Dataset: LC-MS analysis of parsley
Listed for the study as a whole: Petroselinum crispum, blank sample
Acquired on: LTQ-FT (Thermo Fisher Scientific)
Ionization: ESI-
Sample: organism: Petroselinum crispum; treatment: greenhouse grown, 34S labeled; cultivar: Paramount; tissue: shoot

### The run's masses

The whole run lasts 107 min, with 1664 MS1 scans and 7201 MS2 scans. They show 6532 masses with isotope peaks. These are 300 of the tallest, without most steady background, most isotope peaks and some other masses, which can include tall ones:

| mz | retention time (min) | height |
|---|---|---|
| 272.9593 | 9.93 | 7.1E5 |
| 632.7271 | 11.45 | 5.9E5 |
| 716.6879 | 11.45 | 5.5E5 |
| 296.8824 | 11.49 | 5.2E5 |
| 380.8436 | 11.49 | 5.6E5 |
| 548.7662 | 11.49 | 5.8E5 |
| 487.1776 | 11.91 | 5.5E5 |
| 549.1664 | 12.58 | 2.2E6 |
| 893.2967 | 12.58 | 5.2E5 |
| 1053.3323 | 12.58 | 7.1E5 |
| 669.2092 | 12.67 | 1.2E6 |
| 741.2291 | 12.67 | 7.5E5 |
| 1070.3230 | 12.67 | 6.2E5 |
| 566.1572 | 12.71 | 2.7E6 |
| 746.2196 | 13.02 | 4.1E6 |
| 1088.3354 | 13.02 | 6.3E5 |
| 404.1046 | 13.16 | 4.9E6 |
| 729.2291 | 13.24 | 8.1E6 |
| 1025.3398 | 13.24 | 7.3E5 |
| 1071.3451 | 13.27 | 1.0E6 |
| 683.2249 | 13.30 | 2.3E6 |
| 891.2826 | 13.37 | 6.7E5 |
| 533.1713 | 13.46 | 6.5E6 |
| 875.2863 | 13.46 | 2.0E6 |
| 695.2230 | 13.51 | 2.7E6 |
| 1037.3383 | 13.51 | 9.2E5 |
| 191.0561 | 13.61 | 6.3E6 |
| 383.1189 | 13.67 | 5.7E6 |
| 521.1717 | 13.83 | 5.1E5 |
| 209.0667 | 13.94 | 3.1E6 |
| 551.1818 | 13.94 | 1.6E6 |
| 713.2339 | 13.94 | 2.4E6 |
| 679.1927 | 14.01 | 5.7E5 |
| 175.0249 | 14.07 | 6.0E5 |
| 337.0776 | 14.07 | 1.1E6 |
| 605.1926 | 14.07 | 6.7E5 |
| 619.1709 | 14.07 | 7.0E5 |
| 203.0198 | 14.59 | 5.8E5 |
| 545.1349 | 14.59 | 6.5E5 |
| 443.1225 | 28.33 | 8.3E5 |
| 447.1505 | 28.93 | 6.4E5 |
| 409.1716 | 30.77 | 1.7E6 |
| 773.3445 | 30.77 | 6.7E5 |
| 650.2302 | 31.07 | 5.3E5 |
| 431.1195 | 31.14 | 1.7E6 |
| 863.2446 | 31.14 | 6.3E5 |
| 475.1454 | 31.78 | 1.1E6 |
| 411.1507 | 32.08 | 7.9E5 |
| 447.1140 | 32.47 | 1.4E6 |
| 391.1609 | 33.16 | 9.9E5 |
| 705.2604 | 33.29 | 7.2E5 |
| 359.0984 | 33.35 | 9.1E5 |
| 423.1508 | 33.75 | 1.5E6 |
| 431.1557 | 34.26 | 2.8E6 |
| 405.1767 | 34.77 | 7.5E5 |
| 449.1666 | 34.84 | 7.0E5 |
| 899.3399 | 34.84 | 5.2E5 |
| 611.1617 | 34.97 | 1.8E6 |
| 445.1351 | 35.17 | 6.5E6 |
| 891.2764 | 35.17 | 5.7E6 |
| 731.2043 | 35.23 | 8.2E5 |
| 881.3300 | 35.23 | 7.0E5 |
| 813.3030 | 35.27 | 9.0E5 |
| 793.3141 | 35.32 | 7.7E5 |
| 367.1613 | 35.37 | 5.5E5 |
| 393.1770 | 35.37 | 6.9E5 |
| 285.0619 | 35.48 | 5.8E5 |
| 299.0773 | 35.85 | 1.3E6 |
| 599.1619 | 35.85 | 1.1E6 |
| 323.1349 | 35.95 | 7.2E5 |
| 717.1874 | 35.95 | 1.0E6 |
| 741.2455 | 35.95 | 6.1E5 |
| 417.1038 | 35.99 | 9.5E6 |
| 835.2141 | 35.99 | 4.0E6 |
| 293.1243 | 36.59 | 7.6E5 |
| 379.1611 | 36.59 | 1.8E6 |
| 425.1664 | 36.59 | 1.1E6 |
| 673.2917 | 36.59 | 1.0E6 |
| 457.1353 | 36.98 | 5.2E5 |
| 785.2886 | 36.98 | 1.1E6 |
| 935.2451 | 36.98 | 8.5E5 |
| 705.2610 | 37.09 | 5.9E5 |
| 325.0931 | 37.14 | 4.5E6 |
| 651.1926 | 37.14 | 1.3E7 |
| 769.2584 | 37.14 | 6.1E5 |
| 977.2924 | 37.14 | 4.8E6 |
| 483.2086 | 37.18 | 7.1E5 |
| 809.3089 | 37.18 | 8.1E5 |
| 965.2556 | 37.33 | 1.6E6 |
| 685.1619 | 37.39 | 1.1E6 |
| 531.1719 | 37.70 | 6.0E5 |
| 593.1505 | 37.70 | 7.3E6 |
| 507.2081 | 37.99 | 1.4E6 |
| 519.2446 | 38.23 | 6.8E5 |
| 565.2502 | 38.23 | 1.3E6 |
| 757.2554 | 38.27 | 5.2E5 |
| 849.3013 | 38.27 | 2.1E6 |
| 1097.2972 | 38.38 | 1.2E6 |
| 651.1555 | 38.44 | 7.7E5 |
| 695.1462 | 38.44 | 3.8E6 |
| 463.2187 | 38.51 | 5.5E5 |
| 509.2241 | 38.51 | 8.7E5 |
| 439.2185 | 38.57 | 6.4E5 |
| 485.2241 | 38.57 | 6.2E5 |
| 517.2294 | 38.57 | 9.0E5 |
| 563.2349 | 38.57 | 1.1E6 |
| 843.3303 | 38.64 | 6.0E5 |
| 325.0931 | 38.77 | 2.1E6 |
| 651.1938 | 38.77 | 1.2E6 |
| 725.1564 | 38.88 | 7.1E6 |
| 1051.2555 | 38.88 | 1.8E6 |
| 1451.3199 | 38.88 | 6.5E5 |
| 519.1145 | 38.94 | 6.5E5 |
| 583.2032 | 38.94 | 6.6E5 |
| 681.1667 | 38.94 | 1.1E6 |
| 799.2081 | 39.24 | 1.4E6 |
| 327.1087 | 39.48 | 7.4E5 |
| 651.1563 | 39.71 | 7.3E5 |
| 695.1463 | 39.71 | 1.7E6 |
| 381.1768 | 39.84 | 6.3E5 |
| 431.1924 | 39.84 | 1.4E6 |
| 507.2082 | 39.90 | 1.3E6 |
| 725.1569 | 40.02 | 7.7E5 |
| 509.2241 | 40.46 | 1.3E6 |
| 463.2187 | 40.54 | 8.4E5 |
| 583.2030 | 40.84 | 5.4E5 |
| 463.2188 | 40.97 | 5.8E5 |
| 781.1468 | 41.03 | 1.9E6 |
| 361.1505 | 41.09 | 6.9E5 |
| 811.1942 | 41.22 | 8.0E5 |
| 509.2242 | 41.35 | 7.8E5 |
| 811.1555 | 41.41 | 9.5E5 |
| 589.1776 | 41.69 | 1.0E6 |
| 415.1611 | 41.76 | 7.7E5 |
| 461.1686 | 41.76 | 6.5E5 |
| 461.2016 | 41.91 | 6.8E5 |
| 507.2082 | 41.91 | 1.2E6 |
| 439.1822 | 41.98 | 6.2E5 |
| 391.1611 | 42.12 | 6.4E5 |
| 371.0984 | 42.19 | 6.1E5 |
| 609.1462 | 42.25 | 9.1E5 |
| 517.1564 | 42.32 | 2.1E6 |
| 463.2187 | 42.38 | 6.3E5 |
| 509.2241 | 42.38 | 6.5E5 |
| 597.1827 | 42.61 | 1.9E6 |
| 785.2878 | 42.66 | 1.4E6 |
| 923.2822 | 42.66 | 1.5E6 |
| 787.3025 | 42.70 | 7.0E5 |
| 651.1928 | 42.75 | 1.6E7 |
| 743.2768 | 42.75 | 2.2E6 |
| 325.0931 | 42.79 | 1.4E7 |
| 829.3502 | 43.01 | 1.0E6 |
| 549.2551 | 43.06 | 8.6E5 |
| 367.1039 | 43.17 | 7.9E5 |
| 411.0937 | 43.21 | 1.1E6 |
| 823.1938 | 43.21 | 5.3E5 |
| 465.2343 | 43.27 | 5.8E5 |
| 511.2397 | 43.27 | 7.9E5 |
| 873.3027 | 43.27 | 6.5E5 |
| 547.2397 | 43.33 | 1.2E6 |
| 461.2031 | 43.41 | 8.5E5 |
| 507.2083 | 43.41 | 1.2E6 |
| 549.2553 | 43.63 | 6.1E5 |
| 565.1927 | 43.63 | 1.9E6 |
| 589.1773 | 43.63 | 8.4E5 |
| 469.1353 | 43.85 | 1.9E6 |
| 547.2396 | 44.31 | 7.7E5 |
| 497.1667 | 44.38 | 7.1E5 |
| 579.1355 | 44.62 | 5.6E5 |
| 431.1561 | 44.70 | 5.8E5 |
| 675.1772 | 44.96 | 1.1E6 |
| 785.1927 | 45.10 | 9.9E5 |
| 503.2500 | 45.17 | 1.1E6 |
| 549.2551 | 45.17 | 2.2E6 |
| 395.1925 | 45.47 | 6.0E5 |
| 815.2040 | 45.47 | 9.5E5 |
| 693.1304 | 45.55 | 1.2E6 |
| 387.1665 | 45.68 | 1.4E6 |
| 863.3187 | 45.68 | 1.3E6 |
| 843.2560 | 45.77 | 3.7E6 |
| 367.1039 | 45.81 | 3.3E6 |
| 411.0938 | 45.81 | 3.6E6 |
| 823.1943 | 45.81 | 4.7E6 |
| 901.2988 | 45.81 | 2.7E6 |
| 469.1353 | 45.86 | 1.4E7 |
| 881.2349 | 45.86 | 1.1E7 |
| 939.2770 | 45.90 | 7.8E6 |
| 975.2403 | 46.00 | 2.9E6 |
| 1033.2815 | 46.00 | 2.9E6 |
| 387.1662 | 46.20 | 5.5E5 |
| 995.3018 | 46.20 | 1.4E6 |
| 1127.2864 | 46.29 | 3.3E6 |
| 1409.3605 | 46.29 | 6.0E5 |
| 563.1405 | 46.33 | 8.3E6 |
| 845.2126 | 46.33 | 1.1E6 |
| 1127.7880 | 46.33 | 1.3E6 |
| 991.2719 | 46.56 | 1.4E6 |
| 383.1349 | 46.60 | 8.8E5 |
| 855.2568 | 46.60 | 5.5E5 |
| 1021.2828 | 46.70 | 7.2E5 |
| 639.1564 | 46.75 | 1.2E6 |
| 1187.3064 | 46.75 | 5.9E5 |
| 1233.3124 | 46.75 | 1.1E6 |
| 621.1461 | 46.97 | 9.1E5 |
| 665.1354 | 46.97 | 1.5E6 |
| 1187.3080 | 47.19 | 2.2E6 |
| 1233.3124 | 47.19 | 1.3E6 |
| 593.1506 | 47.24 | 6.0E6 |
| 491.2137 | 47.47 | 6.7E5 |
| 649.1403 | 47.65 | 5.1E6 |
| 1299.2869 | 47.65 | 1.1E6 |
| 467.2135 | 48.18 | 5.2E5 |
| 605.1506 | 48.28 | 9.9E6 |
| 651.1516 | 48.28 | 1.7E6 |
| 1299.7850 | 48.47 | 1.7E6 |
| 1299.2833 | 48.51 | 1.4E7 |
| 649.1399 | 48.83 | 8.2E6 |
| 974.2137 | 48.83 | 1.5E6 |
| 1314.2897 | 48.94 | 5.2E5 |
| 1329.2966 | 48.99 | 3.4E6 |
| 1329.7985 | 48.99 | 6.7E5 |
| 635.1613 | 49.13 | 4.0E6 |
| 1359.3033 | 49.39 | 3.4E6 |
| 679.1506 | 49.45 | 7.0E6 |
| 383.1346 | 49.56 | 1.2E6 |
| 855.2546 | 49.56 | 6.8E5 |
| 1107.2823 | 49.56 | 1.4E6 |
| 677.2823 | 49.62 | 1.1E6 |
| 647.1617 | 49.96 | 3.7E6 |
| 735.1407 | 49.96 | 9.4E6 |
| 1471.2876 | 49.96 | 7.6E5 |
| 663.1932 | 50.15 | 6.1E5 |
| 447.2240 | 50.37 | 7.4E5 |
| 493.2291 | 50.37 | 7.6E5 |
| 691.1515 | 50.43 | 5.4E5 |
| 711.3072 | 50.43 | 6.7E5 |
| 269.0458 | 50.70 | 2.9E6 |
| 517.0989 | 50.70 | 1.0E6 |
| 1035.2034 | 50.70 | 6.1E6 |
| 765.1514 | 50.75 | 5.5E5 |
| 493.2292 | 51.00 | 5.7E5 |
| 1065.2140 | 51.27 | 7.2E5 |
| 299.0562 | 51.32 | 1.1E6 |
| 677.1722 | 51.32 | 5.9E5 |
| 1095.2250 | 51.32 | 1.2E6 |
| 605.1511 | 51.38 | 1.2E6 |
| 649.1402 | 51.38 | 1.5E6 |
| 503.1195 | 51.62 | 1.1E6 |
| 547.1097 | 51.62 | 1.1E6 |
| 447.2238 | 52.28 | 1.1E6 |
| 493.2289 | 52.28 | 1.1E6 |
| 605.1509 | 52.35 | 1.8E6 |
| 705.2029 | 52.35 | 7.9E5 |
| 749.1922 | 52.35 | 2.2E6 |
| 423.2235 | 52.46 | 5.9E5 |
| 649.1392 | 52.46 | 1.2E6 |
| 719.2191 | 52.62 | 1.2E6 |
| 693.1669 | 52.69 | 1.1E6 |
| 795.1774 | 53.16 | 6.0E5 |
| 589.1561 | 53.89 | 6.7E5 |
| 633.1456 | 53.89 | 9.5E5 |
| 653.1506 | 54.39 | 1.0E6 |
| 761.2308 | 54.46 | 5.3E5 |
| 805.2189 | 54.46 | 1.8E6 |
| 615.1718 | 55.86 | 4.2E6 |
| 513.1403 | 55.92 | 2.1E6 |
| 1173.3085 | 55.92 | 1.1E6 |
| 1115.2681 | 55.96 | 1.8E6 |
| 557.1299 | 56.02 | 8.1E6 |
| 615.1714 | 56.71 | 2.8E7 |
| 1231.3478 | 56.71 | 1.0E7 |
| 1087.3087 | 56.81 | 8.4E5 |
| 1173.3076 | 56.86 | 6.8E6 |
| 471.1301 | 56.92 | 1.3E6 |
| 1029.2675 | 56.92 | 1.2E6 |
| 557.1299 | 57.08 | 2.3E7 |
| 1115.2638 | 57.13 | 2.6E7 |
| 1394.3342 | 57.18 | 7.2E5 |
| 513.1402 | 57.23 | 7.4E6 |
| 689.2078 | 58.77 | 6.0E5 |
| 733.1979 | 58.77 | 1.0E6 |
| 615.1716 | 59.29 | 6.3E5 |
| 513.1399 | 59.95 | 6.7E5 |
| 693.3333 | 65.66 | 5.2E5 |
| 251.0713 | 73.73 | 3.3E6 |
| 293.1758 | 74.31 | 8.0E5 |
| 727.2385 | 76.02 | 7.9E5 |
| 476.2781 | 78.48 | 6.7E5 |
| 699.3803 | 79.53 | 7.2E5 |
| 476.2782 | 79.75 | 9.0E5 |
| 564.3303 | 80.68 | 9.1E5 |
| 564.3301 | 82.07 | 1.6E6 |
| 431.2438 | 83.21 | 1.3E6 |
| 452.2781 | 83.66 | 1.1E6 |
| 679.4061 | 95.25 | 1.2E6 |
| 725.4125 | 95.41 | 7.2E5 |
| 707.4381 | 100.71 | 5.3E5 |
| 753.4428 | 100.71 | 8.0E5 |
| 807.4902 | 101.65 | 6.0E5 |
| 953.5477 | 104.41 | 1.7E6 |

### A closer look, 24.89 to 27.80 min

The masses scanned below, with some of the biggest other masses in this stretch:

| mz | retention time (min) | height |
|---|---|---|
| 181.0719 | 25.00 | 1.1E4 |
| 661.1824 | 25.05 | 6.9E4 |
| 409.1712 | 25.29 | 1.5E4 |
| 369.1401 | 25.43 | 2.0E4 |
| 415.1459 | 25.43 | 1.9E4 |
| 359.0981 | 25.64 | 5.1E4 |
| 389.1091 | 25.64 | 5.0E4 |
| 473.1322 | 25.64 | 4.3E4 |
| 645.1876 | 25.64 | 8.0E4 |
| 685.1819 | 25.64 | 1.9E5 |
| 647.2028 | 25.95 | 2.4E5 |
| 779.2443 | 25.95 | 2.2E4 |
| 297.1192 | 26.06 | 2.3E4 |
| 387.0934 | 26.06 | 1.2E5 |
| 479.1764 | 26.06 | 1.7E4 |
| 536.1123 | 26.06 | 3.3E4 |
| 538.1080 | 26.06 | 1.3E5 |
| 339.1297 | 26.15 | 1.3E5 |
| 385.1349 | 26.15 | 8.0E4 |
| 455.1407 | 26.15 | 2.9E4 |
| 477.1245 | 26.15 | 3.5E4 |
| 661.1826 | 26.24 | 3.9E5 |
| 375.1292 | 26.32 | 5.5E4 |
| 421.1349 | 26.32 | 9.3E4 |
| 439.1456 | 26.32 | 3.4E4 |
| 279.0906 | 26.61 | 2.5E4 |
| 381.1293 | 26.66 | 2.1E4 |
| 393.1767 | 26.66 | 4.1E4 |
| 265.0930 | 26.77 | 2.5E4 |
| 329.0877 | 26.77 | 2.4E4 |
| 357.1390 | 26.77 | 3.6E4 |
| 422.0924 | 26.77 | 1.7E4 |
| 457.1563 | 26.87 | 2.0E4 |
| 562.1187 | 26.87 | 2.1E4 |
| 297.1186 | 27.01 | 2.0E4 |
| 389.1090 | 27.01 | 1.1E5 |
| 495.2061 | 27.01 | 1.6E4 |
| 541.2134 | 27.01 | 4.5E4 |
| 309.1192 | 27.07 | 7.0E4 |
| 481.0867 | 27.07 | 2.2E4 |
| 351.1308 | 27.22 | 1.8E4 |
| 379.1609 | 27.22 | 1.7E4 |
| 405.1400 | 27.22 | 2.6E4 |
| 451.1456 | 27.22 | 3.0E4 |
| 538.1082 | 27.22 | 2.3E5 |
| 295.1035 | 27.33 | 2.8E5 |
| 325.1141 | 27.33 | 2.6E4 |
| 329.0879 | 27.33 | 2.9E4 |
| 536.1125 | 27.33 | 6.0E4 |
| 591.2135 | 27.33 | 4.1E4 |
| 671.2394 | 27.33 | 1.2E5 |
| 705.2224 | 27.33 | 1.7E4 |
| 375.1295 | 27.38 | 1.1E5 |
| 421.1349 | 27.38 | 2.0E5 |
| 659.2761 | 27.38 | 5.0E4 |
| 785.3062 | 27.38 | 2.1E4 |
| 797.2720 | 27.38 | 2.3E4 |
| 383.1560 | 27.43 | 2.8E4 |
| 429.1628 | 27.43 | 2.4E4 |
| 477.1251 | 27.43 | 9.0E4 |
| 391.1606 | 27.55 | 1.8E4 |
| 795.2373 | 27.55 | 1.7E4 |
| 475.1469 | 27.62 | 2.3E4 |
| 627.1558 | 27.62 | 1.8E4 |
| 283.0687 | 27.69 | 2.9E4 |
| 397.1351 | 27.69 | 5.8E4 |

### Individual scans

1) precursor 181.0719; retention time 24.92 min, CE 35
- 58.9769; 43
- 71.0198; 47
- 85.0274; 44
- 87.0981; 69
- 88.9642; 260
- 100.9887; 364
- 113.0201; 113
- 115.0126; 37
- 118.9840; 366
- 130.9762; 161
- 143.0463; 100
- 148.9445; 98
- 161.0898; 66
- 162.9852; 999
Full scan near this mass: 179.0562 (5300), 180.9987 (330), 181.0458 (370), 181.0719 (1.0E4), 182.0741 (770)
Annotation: Ion formula probably C6H13O6-. Some main peaks are unassigned, so the spectrum may be mixed.

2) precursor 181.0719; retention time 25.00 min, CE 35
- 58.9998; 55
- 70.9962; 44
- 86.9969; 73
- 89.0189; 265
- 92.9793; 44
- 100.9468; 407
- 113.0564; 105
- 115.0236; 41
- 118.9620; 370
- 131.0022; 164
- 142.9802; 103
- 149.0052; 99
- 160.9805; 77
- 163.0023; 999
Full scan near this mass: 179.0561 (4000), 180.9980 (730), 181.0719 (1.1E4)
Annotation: Ion formula probably C6H13O6-. This scan alone may not settle the call. Some main peaks are unassigned, so the spectrum may be mixed.

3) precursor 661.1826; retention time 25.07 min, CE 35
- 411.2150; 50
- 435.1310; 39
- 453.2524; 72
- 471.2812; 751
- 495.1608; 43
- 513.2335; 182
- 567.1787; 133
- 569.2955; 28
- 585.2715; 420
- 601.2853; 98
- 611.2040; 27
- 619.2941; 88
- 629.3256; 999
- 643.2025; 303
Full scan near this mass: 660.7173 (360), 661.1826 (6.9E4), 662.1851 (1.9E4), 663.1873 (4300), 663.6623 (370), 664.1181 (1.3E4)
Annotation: Ion formula probably C22H36F3O19-. This ion alone may not settle the call. Some main peaks are unassigned, so the spectrum may be mixed.

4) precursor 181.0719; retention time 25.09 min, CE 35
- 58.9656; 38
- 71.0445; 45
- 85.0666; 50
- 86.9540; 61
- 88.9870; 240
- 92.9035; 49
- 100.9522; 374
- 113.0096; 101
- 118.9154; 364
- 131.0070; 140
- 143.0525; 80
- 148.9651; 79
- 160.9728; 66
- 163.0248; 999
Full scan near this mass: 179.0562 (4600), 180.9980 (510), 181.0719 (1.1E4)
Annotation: Ion formula probably C6H13O6-. This scan alone may not settle the call. Some main peaks are unassigned, so the spectrum may be mixed.

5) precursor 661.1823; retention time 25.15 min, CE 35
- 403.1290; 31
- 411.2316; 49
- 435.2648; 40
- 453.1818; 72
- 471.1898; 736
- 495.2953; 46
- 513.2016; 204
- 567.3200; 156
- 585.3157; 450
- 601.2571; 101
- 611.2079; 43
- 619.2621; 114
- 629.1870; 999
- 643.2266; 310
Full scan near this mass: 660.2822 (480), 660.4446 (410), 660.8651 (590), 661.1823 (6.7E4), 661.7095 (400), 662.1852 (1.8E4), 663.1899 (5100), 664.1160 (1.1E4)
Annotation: Ion formula probably C22H36F3O19-. This ion alone may not settle the call.

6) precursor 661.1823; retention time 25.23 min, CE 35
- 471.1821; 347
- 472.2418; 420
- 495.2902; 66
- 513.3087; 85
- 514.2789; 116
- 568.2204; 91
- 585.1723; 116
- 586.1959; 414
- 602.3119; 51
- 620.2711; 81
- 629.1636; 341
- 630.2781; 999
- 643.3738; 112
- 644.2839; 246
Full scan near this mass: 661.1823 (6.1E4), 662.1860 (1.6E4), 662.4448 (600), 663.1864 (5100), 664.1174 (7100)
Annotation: Ion formula probably C22H36F3O19-. This ion alone may not settle the call. Some main peaks are unassigned, so the spectrum may be mixed.

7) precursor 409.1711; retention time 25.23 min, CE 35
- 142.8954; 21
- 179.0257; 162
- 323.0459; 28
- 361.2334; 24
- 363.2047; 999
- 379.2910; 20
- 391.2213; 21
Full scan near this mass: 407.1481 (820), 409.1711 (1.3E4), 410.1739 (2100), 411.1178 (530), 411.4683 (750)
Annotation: Ion formula C17H29O11-; adduct and structure open. This scan alone may not settle the call. Some main peaks are unassigned, so the spectrum may be mixed.

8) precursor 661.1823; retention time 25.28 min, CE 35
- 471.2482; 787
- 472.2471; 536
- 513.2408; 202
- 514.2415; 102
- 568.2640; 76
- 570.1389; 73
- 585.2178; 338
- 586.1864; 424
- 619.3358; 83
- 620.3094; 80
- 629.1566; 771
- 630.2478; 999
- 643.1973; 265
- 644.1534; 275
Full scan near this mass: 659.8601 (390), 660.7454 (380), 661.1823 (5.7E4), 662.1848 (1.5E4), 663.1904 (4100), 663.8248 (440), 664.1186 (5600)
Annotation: Ion formula probably C22H36F3O19-. This ion alone may not settle the call. Some main peaks are unassigned, so the spectrum may be mixed.

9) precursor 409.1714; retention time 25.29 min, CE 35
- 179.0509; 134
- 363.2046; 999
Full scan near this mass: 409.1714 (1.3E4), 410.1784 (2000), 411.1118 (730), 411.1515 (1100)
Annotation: Ion formula C17H29O11-; adduct and structure open. This scan alone may not settle the call. Some main peaks are unassigned, so the spectrum may be mixed.

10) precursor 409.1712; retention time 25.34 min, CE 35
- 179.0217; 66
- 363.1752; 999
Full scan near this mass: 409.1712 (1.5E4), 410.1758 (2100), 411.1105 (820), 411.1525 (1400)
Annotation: Ion formula C17H29O11-; adduct and structure open. This scan alone may not settle the call. Some main peaks are unassigned, so the spectrum may be mixed.

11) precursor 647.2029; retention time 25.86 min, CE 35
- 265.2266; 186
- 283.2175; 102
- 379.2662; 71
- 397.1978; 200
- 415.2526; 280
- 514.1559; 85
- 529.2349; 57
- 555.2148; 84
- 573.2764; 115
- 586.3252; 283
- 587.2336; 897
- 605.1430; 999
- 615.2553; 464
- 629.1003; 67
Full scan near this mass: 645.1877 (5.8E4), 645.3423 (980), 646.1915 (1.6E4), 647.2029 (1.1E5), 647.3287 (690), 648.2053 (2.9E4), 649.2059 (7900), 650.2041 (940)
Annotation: Ion formula probably C24H39O20-. This scan alone may not settle the call. Some main peaks are unassigned, so the spectrum may be mixed.

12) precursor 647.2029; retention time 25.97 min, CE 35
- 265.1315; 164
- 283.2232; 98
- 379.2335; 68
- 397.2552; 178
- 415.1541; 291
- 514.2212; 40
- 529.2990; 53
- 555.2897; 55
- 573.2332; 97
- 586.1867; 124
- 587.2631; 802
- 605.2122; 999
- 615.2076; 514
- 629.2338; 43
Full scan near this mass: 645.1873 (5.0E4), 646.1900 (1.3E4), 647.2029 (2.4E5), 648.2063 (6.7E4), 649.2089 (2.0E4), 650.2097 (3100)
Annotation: Ion formula probably C24H39O20-. This scan alone may not settle the call. Some main peaks are unassigned, so the spectrum may be mixed.

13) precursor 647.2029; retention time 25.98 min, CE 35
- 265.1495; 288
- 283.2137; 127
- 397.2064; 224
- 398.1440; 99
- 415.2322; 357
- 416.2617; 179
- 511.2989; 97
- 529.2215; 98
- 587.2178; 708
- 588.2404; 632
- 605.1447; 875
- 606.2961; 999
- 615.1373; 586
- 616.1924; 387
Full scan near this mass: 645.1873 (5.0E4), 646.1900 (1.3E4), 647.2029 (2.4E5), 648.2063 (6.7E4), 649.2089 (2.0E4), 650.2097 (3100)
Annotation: Ion formula probably C24H39O20-. This scan alone may not settle the call. Some main peaks are unassigned, so the spectrum may be mixed.

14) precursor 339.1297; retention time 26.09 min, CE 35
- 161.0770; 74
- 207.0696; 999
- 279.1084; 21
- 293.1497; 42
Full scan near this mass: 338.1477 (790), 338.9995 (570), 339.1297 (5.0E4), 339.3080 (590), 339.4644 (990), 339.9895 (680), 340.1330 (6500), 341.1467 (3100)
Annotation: Ion formula probably C13H23O10-. This ion alone may not settle the call. Some main peaks are unassigned, so the spectrum may be mixed.

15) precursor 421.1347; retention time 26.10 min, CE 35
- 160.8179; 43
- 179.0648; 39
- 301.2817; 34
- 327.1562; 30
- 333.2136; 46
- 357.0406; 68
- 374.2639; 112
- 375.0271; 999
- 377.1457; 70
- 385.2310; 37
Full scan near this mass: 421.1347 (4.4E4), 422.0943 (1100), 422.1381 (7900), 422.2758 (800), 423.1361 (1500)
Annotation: Ion formula C17H25O12-; adduct and structure open. This scan alone may not settle the call. Some main peaks are unassigned, so the spectrum may be mixed.

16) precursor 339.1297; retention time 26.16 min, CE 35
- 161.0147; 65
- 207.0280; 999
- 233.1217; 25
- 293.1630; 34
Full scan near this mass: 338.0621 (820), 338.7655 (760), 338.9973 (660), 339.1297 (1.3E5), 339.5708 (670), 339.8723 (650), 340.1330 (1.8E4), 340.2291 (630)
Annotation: Ion formula probably C13H23O10-. This ion alone may not settle the call.

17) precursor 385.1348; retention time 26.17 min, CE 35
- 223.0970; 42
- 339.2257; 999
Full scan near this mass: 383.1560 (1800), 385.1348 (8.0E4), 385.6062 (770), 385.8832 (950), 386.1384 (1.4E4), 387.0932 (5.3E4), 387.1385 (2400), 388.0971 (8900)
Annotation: Ion formula probably C14H25O12-. This scan alone may not settle the call. Some main peaks are unassigned, so the spectrum may be mixed.

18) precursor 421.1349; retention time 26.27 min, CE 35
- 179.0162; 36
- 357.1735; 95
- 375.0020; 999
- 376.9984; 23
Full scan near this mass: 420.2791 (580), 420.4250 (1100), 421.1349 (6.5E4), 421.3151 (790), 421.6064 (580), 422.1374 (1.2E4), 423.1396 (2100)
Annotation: Ion formula C17H25O12-; adduct and structure open. This scan alone may not settle the call. Some main peaks are unassigned, so the spectrum may be mixed.

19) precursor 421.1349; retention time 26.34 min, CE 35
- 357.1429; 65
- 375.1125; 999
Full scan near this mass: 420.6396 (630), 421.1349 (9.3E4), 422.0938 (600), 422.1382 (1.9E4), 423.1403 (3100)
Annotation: Ion formula C17H25O12-; adduct and structure open. This scan alone may not settle the call. Some main peaks are unassigned, so the spectrum may be mixed.

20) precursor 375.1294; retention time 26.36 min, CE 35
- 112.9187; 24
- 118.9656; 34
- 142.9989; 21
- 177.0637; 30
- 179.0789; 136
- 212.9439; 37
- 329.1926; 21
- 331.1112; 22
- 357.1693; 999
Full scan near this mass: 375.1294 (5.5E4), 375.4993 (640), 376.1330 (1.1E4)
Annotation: Ion formula probably C16H23O10-. This ion alone may not settle the call. Some main peaks are unassigned, so the spectrum may be mixed.

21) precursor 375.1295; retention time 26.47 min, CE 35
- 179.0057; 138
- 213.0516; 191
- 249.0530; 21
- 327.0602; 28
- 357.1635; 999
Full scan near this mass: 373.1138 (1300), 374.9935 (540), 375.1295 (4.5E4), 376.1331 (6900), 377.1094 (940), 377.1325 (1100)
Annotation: Ion formula probably C16H23O10-. This ion alone may not settle the call. Some main peaks are unassigned, so the spectrum may be mixed.

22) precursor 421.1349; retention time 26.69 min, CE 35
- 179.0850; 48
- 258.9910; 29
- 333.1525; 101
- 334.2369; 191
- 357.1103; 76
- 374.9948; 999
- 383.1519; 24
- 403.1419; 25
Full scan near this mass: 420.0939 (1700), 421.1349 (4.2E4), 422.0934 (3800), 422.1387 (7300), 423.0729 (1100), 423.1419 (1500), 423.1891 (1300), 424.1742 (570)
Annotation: Ion formula probably C17H25O12-. This ion alone may not settle the call. Some main peaks are unassigned, so the spectrum may be mixed.

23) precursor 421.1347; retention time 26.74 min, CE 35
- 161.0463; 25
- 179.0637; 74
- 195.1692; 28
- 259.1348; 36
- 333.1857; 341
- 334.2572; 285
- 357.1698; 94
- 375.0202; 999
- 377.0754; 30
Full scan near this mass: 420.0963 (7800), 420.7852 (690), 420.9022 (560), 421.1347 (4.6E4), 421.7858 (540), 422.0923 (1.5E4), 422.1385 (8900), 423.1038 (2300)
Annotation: Ion formula probably C17H25O12-. This ion alone may not settle the call. Some main peaks are unassigned, so the spectrum may be mixed.

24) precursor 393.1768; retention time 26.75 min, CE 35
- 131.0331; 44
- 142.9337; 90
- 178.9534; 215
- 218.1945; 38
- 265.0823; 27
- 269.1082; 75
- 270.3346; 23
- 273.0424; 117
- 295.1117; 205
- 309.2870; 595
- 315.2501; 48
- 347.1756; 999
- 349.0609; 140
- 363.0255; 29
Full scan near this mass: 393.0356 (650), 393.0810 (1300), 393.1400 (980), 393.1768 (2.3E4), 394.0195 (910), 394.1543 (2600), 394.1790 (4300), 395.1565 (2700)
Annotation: Ion formula probably C17H29O10-. Some main peaks are unassigned, so the spectrum may be mixed.

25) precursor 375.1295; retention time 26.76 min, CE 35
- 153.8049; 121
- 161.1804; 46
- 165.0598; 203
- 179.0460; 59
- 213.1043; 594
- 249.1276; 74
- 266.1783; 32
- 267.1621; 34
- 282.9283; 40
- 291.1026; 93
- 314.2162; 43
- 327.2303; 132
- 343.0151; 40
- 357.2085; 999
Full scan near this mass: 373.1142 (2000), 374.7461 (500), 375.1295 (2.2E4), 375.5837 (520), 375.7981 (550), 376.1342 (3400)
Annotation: Ion formula probably C16H23O10-. This scan alone may not settle the call. Some main peaks are unassigned, so the spectrum may be mixed.

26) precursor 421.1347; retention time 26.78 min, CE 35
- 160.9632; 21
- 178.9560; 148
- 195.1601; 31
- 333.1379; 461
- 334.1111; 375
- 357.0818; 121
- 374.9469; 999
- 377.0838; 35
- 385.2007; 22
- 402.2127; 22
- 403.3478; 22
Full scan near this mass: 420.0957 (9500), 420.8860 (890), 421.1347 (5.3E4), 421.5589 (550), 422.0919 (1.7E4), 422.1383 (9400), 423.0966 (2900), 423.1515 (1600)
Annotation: Ion formula probably C17H25O12-. This ion alone may not settle the call. Some main peaks are unassigned, so the spectrum may be mixed.

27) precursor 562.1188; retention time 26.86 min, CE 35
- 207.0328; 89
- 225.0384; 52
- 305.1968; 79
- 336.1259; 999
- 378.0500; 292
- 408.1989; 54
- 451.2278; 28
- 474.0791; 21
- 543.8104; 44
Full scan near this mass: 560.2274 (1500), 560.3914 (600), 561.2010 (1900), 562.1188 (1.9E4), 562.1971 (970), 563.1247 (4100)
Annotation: Tentative formulas, best first: C17H30N3O14P2-, score 0.39. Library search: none.

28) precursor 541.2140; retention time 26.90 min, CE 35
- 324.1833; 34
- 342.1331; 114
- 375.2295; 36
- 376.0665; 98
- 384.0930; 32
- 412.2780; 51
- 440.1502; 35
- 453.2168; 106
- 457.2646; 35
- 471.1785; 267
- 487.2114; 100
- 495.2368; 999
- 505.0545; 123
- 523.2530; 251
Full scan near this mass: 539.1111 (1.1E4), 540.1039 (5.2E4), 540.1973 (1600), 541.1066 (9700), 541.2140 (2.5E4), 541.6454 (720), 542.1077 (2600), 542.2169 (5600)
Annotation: Ion formula probably C22H37O15-. This scan alone may not settle the call. Some main peaks are unassigned, so the spectrum may be mixed.

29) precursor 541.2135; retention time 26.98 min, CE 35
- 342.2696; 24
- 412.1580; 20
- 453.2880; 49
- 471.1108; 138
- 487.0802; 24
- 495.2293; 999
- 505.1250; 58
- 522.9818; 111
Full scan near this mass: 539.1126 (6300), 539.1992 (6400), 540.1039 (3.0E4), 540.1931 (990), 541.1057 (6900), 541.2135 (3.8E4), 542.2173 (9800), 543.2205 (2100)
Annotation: Ion formula probably C22H37O15-. This scan alone may not settle the call. Some main peaks are unassigned, so the spectrum may be mixed.

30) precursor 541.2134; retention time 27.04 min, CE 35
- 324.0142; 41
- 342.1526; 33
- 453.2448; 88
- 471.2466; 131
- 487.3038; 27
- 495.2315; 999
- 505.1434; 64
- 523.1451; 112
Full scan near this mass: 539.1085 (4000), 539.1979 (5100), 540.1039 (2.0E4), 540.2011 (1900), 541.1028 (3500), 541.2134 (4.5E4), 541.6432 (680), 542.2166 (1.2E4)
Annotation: Ion formula probably C22H37O15-. This scan alone may not settle the call. Some main peaks are unassigned, so the spectrum may be mixed.

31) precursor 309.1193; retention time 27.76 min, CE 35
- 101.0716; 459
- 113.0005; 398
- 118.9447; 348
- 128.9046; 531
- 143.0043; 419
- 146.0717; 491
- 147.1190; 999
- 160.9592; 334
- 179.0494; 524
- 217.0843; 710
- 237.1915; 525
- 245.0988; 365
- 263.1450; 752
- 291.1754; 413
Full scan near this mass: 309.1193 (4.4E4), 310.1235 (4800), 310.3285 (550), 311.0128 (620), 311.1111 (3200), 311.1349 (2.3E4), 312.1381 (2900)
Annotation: Formula: undetermined. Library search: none.

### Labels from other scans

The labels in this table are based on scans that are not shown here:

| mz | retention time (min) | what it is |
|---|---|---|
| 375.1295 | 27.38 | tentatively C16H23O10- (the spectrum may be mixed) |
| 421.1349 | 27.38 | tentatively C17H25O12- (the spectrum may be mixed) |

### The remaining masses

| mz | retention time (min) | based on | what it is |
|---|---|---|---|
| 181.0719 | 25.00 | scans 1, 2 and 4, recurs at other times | tentatively C6H13O6- (the spectrum may be mixed) (perhaps background, or a peak's tail) |
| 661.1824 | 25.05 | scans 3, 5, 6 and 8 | tentatively C22H36F3O19- (the spectrum may be mixed) |
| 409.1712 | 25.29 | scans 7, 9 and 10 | probably C17H29O11- (the spectrum may be mixed) |
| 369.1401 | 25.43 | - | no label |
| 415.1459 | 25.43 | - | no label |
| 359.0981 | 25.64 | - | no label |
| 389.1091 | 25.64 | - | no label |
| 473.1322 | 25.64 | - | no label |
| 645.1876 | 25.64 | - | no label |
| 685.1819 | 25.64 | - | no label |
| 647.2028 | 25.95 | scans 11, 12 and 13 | tentatively C24H39O20- (the spectrum may be mixed) |
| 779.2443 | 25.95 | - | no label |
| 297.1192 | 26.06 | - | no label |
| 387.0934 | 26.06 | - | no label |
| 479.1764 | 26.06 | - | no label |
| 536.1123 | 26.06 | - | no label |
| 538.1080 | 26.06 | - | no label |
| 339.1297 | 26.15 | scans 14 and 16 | tentatively C13H23O10- (the spectrum may be mixed) |
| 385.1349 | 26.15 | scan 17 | tentatively C14H25O12- (the spectrum may be mixed) |
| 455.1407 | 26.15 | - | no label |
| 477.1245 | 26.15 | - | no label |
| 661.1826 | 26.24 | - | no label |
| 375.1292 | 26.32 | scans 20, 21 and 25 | tentatively C16H23O10- (the spectrum may be mixed) |
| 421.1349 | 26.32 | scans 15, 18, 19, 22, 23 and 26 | probably C17H25O12- (the spectrum may be mixed) |
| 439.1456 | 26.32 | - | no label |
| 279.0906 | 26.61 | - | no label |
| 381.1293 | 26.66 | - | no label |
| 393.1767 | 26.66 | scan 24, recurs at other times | tentatively C17H29O10- (the spectrum may be mixed) (perhaps background, or a peak's tail) |
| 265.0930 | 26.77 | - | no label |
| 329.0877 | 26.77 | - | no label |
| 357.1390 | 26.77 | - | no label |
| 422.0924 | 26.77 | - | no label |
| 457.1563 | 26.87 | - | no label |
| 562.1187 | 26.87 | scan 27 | no label |
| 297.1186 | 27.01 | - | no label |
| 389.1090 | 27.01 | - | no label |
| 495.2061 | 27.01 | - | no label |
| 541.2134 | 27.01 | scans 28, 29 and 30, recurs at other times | tentatively C22H37O15- (the spectrum may be mixed) (perhaps background, or a peak's tail) |
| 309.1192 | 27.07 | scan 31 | no label |
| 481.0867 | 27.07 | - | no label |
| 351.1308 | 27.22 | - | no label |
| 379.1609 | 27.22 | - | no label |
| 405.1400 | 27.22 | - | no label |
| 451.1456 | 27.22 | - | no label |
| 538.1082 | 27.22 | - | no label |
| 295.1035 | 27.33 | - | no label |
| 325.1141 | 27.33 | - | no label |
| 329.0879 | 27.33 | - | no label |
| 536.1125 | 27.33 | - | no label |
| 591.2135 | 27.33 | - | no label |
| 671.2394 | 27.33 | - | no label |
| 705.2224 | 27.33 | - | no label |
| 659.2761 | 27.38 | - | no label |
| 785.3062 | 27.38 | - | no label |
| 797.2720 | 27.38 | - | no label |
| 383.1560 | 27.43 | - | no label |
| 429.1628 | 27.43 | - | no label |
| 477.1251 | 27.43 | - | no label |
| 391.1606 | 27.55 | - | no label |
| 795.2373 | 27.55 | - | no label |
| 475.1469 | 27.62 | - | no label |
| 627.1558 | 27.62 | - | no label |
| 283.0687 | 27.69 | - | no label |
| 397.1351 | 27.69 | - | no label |